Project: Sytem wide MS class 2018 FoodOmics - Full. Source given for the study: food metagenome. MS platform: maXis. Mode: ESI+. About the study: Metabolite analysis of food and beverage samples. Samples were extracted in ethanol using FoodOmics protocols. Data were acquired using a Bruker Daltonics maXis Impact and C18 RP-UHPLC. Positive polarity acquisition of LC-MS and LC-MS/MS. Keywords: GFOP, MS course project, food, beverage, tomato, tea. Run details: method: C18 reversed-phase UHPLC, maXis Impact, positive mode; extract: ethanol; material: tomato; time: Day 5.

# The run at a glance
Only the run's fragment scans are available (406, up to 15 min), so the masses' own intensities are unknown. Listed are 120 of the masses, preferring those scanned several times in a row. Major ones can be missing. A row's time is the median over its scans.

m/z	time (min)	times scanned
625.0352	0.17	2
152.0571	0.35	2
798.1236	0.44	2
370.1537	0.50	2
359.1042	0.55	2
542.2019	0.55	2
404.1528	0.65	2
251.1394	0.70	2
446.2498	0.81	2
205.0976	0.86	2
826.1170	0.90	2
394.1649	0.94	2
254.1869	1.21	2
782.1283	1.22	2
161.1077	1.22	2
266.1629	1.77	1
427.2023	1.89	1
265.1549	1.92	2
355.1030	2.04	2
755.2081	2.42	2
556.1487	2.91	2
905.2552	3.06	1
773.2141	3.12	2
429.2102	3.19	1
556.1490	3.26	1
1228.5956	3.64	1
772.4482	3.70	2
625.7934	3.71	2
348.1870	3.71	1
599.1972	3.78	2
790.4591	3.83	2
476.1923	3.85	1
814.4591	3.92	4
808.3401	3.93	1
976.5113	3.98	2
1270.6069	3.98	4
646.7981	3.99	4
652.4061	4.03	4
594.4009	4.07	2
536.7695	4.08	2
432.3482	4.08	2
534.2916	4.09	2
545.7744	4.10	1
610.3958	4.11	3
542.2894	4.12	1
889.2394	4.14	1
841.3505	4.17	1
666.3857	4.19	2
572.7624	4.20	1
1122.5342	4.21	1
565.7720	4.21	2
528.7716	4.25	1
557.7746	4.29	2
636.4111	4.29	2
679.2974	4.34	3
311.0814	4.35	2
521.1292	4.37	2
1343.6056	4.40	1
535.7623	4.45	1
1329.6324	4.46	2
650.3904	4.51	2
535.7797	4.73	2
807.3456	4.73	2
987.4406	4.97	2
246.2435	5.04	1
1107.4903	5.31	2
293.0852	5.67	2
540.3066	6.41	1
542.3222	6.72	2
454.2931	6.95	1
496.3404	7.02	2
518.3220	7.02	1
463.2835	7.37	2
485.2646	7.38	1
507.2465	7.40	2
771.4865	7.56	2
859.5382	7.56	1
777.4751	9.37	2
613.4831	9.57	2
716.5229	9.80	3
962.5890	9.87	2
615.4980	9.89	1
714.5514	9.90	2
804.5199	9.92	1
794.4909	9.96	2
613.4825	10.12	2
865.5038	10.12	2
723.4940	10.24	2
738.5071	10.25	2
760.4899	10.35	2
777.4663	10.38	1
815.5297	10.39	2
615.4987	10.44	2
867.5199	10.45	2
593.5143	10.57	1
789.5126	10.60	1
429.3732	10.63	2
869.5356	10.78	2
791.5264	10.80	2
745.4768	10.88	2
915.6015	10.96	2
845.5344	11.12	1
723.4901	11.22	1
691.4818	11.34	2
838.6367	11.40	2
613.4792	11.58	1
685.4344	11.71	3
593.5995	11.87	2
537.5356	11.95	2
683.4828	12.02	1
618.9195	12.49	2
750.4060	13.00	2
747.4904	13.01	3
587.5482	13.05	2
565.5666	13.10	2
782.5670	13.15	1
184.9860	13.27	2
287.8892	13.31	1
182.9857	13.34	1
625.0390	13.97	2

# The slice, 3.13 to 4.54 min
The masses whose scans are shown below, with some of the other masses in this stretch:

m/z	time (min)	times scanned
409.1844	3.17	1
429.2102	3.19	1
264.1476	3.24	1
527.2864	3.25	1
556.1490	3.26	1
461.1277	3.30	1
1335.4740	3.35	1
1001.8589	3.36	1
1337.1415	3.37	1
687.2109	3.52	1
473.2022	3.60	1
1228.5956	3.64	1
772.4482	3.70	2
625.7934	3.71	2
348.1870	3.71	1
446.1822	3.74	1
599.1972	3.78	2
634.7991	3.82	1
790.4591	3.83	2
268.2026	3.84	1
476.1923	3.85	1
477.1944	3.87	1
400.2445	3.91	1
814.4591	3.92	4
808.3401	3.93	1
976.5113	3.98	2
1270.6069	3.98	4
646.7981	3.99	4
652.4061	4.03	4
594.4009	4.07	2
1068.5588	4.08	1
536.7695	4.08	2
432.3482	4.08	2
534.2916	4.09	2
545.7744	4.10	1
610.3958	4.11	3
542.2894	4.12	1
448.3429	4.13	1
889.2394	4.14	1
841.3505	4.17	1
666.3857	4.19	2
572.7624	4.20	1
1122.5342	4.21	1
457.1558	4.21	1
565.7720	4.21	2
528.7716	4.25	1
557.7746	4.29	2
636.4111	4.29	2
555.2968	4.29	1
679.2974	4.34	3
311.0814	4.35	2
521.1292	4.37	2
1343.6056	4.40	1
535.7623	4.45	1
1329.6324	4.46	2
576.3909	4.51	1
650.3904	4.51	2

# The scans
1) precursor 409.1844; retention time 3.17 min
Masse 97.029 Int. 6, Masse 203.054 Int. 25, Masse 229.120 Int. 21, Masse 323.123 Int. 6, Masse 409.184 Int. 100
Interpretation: Precursor loses C6H12O6 to 229.120. Ion C19H30NaO8+, likely [M+Na]+ of C19H30O8; structure open. Confidence 0.76.
Candidates for C19H30O8 [M+Na]+, with the chance of each:
- CC1=C(O)C(=O)CC(C)(C)C1C=CC(C)OC1OC(CO)C(O)C(O)C1O 0.10
- Citroside A, CC(=O)C=C=C1C(C)(C)CC(O)CC1(C)OC1OC(CO)C(O)C(O)C1O 0.08
- something else 0.82

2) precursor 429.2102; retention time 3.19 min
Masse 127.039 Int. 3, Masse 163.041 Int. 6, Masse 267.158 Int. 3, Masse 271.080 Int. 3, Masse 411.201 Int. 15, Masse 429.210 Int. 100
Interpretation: Precursor loses H2O to 411.201. Tentative composition C19H34NaO9+. Confidence 0.72.

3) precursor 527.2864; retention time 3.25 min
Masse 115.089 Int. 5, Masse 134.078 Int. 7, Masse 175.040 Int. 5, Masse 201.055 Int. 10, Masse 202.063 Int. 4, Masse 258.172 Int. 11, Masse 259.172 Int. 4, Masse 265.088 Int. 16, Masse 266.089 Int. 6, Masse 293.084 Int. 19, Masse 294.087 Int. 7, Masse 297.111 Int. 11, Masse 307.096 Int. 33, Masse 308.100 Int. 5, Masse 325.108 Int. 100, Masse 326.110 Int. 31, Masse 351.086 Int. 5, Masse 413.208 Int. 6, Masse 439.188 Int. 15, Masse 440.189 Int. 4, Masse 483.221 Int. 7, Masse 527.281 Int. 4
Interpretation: Tentative composition C28H39N4O6+. Confidence 0.57.
Candidates for C28H38N4O6 [M+H]+, with the chance of each:
- COc1cc(C2Oc3c(OC)cc(C=CC(=O)NCCCCN)cc3C2C(=O)NCCCCN)ccc1O (in silico) 0.19
- something else 0.81

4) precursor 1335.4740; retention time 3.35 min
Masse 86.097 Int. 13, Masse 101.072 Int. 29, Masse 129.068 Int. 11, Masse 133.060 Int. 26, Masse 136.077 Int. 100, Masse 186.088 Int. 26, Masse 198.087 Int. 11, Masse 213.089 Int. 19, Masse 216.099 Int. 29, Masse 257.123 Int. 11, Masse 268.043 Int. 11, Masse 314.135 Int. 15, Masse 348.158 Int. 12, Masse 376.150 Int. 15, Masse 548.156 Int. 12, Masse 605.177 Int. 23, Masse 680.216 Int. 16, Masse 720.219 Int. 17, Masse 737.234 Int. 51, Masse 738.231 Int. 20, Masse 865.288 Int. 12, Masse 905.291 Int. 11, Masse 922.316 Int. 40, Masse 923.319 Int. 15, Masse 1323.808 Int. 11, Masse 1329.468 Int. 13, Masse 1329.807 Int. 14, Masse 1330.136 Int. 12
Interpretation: By mass alone: 136.077 C8H10NO+, 101.072 C4H9N2O+, 86.097 C5H12N+. No confident formula. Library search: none.

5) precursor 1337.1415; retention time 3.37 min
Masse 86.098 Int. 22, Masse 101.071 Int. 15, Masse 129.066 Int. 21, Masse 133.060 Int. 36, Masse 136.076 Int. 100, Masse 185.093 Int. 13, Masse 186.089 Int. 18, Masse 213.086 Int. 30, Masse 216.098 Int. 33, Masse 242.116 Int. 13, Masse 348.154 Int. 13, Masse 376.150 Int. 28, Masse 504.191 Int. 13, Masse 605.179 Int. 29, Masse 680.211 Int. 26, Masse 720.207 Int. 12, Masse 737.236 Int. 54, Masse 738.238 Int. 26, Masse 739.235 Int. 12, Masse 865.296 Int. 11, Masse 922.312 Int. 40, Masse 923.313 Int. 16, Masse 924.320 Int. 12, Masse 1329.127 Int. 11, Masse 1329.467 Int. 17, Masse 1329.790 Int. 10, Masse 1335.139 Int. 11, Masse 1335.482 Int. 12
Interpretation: By mass alone: 136.076 C8H10NO+, 129.066 C5H9N2O2+, 101.071 C4H9N2O+. No confident formula. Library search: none.

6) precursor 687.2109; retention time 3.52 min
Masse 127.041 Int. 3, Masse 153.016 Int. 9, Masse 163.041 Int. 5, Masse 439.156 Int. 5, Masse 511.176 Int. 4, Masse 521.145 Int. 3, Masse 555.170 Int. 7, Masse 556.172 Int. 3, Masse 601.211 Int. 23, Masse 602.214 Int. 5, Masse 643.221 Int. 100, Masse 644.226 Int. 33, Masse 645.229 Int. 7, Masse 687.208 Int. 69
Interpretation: Precursor loses CO2 to 643.221, C3H2O3 to 601.211. No confident formula. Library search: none.

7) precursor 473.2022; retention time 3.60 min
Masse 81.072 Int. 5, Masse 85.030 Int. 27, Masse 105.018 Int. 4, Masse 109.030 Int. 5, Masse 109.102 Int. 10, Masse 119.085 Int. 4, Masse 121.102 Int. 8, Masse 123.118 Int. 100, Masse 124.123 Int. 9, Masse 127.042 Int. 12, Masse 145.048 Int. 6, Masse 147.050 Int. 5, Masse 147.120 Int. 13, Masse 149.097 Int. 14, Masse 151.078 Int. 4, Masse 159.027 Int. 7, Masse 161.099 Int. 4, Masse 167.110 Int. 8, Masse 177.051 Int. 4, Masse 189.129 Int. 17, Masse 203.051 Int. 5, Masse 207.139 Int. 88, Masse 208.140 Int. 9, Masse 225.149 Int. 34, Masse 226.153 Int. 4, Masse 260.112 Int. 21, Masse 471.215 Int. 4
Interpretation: Precursor loses C12H20O10 to 149.097. Ion C22H33O11+, likely [M+H]+ of C22H32O11; structure open. A better scan would help confirm this. Confidence 0.89.

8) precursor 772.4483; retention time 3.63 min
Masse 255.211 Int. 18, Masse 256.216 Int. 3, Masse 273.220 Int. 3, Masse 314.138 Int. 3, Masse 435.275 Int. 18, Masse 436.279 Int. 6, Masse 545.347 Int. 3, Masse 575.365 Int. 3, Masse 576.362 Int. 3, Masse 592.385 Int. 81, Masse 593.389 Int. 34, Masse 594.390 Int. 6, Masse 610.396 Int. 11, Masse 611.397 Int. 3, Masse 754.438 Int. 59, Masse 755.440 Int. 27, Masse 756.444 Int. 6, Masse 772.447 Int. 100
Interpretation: Precursor loses H2O to 754.438, C6H10O5 to 610.396, C6H12O6 to 592.385. Ion C39H66NO14+, likely [M+H]+ of C39H65NO14; structure open. Confidence 0.84. Likely class: Steroids and steroid derivatives.

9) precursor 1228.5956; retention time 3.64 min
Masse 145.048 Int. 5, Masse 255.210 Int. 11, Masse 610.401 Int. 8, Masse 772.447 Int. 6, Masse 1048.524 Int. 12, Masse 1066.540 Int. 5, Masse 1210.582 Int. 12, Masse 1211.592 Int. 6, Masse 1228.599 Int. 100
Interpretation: Precursor loses C6H10O5 to 1066.540. The ion is C56H94NO28+. A better scan would help confirm this.

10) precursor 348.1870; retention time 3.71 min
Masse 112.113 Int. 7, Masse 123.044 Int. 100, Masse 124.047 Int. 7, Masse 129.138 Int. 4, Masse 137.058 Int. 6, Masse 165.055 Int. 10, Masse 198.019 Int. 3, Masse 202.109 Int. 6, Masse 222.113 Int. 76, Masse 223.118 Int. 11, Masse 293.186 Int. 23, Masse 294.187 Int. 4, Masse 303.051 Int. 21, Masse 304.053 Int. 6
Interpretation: By mass alone: 123.044 C7H7O2+, 112.113 C7H14N+. No confident formula. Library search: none.

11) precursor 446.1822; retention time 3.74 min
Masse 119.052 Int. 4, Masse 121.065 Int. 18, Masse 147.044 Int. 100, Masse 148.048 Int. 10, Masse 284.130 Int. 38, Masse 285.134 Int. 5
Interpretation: Precursor loses C6H10O5 to 284.130. [M+H]+ of C23H27NO8; a weak lead is O=C(C=Cc1ccc(OC2OC(CO)C(O)C(O)C2O)cc1)NCCc1ccc(O)cc1 or something close to it. Confidence 0.52.

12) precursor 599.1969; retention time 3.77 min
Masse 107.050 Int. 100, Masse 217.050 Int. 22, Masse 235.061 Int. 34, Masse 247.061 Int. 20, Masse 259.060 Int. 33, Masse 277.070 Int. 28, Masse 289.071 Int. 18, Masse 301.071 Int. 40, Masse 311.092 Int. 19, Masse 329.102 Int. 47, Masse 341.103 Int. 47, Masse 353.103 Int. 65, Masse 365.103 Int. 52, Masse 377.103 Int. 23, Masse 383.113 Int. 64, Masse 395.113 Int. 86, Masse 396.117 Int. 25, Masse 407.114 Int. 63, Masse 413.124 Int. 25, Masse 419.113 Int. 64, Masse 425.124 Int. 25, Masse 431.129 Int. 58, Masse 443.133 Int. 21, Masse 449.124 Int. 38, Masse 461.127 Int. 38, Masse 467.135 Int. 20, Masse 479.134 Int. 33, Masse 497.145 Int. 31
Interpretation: Likely Phloretin + C-Hex, C-Hex, O=C(CCc1ccc(O)cc1)c1c(O)c(C2OC(CO)C(O)C(O)C2O)c(O)c(C2OC(CO)C(O)C(O)C2O)c1O (C27H34O15, [M+H]+). Confidence 0.76. Likely class: Linear 1,3-diarylpropanoids.
Candidates for C27H34O15 [M+H]+, with the chance of each:
- Phloretin + C-Hex, C-Hex, O=C(CCc1ccc(O)cc1)c1c(O)c(C2OC(CO)C(O)C(O)C2O)c(O)c(C2OC(CO)C(O)C(O)C2O)c1O 0.76
- O=C(CCc1cc(C2OC(CO)C(O)C(O)C2O)c(O)c(C2OC(CO)C(O)C(O)C2O)c1)c1c(O)cc(O)cc1O 0.04
- something else 0.20

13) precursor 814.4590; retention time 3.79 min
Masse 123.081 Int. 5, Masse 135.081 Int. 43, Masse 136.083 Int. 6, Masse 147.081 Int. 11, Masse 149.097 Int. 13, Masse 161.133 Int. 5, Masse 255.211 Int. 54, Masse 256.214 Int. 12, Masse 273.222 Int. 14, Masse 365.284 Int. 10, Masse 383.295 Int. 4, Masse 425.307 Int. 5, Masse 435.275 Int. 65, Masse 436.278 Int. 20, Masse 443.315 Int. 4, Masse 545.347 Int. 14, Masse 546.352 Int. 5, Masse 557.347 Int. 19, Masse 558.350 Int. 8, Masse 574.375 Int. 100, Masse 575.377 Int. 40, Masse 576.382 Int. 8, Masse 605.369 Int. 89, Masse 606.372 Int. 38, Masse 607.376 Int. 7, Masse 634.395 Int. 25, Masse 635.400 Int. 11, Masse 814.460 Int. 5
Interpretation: Precursor loses C6H12O6 to 634.395. By mass alone: 161.133 C12H17+, 149.097 C10H13O+, 135.081 C9H11O+, 123.081 C8H11O+. No confident formula. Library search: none.

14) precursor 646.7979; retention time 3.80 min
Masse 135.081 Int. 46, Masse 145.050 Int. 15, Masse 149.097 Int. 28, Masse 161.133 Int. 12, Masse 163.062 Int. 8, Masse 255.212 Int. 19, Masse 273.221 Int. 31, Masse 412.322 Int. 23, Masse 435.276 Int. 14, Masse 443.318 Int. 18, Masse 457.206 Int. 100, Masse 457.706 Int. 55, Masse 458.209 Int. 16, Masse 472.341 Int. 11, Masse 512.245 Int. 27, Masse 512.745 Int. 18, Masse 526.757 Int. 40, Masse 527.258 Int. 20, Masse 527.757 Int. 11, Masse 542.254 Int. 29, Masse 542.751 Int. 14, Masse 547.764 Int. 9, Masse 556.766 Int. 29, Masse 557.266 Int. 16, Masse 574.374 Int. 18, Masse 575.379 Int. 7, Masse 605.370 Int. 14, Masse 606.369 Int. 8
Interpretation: By mass alone: 161.133 C12H17+, 149.097 C10H13O+, 135.081 C9H11O+. No confident formula. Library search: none.

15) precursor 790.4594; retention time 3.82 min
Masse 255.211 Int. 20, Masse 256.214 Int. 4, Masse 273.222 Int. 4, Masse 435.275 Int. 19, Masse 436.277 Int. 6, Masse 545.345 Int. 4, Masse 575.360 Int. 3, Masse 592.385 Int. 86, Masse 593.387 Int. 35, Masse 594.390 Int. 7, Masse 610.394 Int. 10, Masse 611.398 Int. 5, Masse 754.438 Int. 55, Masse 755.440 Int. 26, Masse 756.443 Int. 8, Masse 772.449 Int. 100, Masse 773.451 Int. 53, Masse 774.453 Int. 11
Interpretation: Precursor loses H2O to 772.449, 2 H2O to 754.438. Tentative composition C39H68NO15+. This ion alone may not settle the call. Confidence 0.65.

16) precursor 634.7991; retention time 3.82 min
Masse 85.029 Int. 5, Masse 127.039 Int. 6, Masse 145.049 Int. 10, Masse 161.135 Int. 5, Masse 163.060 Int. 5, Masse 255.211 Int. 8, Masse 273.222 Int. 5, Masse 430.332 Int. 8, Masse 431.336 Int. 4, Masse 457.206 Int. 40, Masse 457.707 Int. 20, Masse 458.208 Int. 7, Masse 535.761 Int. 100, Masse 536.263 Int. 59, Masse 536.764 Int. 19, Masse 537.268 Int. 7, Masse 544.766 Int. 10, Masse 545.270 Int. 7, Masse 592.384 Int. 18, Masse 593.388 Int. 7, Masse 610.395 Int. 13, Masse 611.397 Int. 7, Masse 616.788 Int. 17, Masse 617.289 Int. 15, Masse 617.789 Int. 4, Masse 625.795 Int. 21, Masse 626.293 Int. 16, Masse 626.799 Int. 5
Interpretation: Precursor loses H2O to 616.788. By mass alone: 127.039 C6H7O3+, 85.029 C4H5O2+. No confident formula. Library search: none.

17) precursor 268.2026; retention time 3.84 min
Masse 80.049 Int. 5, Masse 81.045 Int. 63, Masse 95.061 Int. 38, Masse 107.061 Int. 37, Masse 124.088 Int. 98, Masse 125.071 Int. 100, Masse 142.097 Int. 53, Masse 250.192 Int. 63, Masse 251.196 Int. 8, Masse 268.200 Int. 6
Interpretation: Precursor loses H2O to 250.192. [M+H]+ of C14H25N3O2; best candidate, uncertain: CCCCCCCC(=O)NC(CO)Cc1cnc[nH]1. Confidence 0.64. Likely class: Fatty Acyls.
Candidates for C14H25N3O2 [M+H]+, with the chance of each:
- CCCCCCCC(=O)NC(CO)Cc1cnc[nH]1 0.64
- something else 0.36

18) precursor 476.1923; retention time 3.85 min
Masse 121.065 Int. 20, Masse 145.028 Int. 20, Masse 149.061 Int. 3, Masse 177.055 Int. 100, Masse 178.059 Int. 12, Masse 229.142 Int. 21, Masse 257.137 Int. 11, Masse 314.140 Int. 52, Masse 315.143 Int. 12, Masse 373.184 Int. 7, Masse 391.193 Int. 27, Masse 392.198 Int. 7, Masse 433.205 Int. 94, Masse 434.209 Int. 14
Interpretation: Precursor loses C6H10O5 to 314.140. Ion C24H30NO9+, likely [M+H]+ of C24H29NO9; structure open. A better scan would help confirm this. Confidence 0.86.
Candidates for C24H29NO9 [M+H]+, with the chance of each:
- N-feruloyl tyramine-4-O-glucoside, COc1cc(C=CC(=O)NCCc2ccc(OC3OC(CO)C(O)C(O)C3O)cc2)ccc1O 0.19
- COc1cc(C=CC(=O)NCCc2ccc(O)cc2)ccc1OC1OC(CO)C(O)C(O)C1O 0.11
- something else 0.70

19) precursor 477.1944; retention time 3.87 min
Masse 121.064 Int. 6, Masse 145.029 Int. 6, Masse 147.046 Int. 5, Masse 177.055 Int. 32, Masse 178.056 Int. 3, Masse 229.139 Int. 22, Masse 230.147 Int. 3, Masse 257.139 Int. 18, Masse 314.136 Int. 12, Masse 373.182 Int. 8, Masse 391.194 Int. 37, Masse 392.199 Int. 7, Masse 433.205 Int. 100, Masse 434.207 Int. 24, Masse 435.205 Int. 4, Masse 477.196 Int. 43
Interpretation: Precursor loses CO2 to 433.205, C3H2O3 to 391.194. No confident formula. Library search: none.

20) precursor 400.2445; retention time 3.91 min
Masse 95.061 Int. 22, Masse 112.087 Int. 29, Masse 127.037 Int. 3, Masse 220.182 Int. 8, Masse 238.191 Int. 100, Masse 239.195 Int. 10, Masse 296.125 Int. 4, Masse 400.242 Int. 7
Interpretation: Precursor loses C6H10O5 to 238.191. Ion C19H34N3O6+, likely [M+H]+ of C19H33N3O6; structure open.

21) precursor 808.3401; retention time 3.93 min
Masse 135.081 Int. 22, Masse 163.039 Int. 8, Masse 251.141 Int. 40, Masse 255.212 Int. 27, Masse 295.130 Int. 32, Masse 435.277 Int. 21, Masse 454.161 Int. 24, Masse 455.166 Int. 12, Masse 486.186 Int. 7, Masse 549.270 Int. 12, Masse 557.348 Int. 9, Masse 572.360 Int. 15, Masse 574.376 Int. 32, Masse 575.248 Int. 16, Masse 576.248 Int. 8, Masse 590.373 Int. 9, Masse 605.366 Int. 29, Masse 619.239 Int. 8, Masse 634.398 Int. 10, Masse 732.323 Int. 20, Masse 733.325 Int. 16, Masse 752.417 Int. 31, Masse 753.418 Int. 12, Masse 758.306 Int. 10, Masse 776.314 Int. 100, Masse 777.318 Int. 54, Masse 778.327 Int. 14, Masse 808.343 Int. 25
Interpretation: Precursor loses CH4O to 776.314. By mass alone: 135.081 C9H11O+. No confident formula. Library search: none.

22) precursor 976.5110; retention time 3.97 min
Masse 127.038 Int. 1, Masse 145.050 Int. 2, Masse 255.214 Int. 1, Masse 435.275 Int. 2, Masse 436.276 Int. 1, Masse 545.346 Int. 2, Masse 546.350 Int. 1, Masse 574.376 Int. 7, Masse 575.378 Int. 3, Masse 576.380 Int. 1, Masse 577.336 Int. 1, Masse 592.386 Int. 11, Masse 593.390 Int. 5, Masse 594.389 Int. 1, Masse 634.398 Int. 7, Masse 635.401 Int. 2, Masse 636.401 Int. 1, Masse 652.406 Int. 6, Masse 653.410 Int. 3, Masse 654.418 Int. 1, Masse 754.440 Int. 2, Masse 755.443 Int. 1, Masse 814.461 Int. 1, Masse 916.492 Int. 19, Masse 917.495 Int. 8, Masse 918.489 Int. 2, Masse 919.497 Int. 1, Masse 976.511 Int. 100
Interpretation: Precursor loses C2H4O2 to 916.492, C12H20O10 to 652.406. No confident formula. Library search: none.

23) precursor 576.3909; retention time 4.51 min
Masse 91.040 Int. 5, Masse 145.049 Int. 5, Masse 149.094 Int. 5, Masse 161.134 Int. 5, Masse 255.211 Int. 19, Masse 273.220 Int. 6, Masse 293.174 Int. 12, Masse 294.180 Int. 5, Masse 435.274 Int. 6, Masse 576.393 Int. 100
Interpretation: Tentative composition C33H54NO7+. A better scan would help confirm this.

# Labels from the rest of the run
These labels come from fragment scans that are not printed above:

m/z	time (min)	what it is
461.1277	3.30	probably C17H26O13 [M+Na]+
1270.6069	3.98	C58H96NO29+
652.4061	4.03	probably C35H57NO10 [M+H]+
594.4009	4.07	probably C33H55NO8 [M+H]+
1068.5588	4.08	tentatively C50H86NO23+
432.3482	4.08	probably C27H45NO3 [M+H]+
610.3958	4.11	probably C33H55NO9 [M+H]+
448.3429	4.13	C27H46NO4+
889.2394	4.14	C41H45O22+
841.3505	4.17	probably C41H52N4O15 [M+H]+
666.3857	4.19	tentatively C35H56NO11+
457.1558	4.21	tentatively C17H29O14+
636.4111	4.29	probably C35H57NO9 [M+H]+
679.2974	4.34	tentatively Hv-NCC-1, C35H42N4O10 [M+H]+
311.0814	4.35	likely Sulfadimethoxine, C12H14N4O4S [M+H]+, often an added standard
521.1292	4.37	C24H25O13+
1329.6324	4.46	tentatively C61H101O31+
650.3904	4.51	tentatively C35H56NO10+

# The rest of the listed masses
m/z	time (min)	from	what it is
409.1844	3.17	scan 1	probably C19H30O8 [M+Na]+
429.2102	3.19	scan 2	tentatively C19H34NaO9+
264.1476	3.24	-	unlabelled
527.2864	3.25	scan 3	tentatively C28H39N4O6+
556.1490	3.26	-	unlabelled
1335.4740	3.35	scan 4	unlabelled
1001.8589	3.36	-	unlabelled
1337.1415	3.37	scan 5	unlabelled
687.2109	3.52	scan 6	unlabelled
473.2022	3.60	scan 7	probably C22H32O11 [M+H]+
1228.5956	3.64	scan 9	probably C56H94NO28+
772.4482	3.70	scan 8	probably C39H65NO14 [M+H]+
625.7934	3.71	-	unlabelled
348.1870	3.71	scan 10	unlabelled
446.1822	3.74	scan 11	tentatively O=C(C=Cc1ccc(OC2OC(CO)C(O)C(O)C2O)cc1)NCCc1ccc(O)cc1 or an isomer, C23H27NO8 [M+H]+
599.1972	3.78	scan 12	likely Phloretin + C-Hex, C-Hex, C27H34O15 [M+H]+
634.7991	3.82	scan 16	unlabelled
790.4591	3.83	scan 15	tentatively C39H68NO15+
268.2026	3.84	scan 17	tentatively CCCCCCCC(=O)NC(CO)Cc1cnc[nH]1, C14H25N3O2 [M+H]+
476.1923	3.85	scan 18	probably C24H29NO9 [M+H]+
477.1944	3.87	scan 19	unlabelled
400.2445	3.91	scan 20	probably C19H33N3O6 [M+H]+
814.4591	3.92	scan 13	unlabelled
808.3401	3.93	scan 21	unlabelled
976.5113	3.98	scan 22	unlabelled
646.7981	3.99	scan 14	unlabelled
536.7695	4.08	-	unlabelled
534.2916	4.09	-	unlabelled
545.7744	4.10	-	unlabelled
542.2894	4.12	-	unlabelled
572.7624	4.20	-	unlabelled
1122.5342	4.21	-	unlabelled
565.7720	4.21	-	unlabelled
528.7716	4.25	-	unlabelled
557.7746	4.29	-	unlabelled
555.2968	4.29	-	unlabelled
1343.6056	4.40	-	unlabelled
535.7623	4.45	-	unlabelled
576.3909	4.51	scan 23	tentatively C33H54NO7+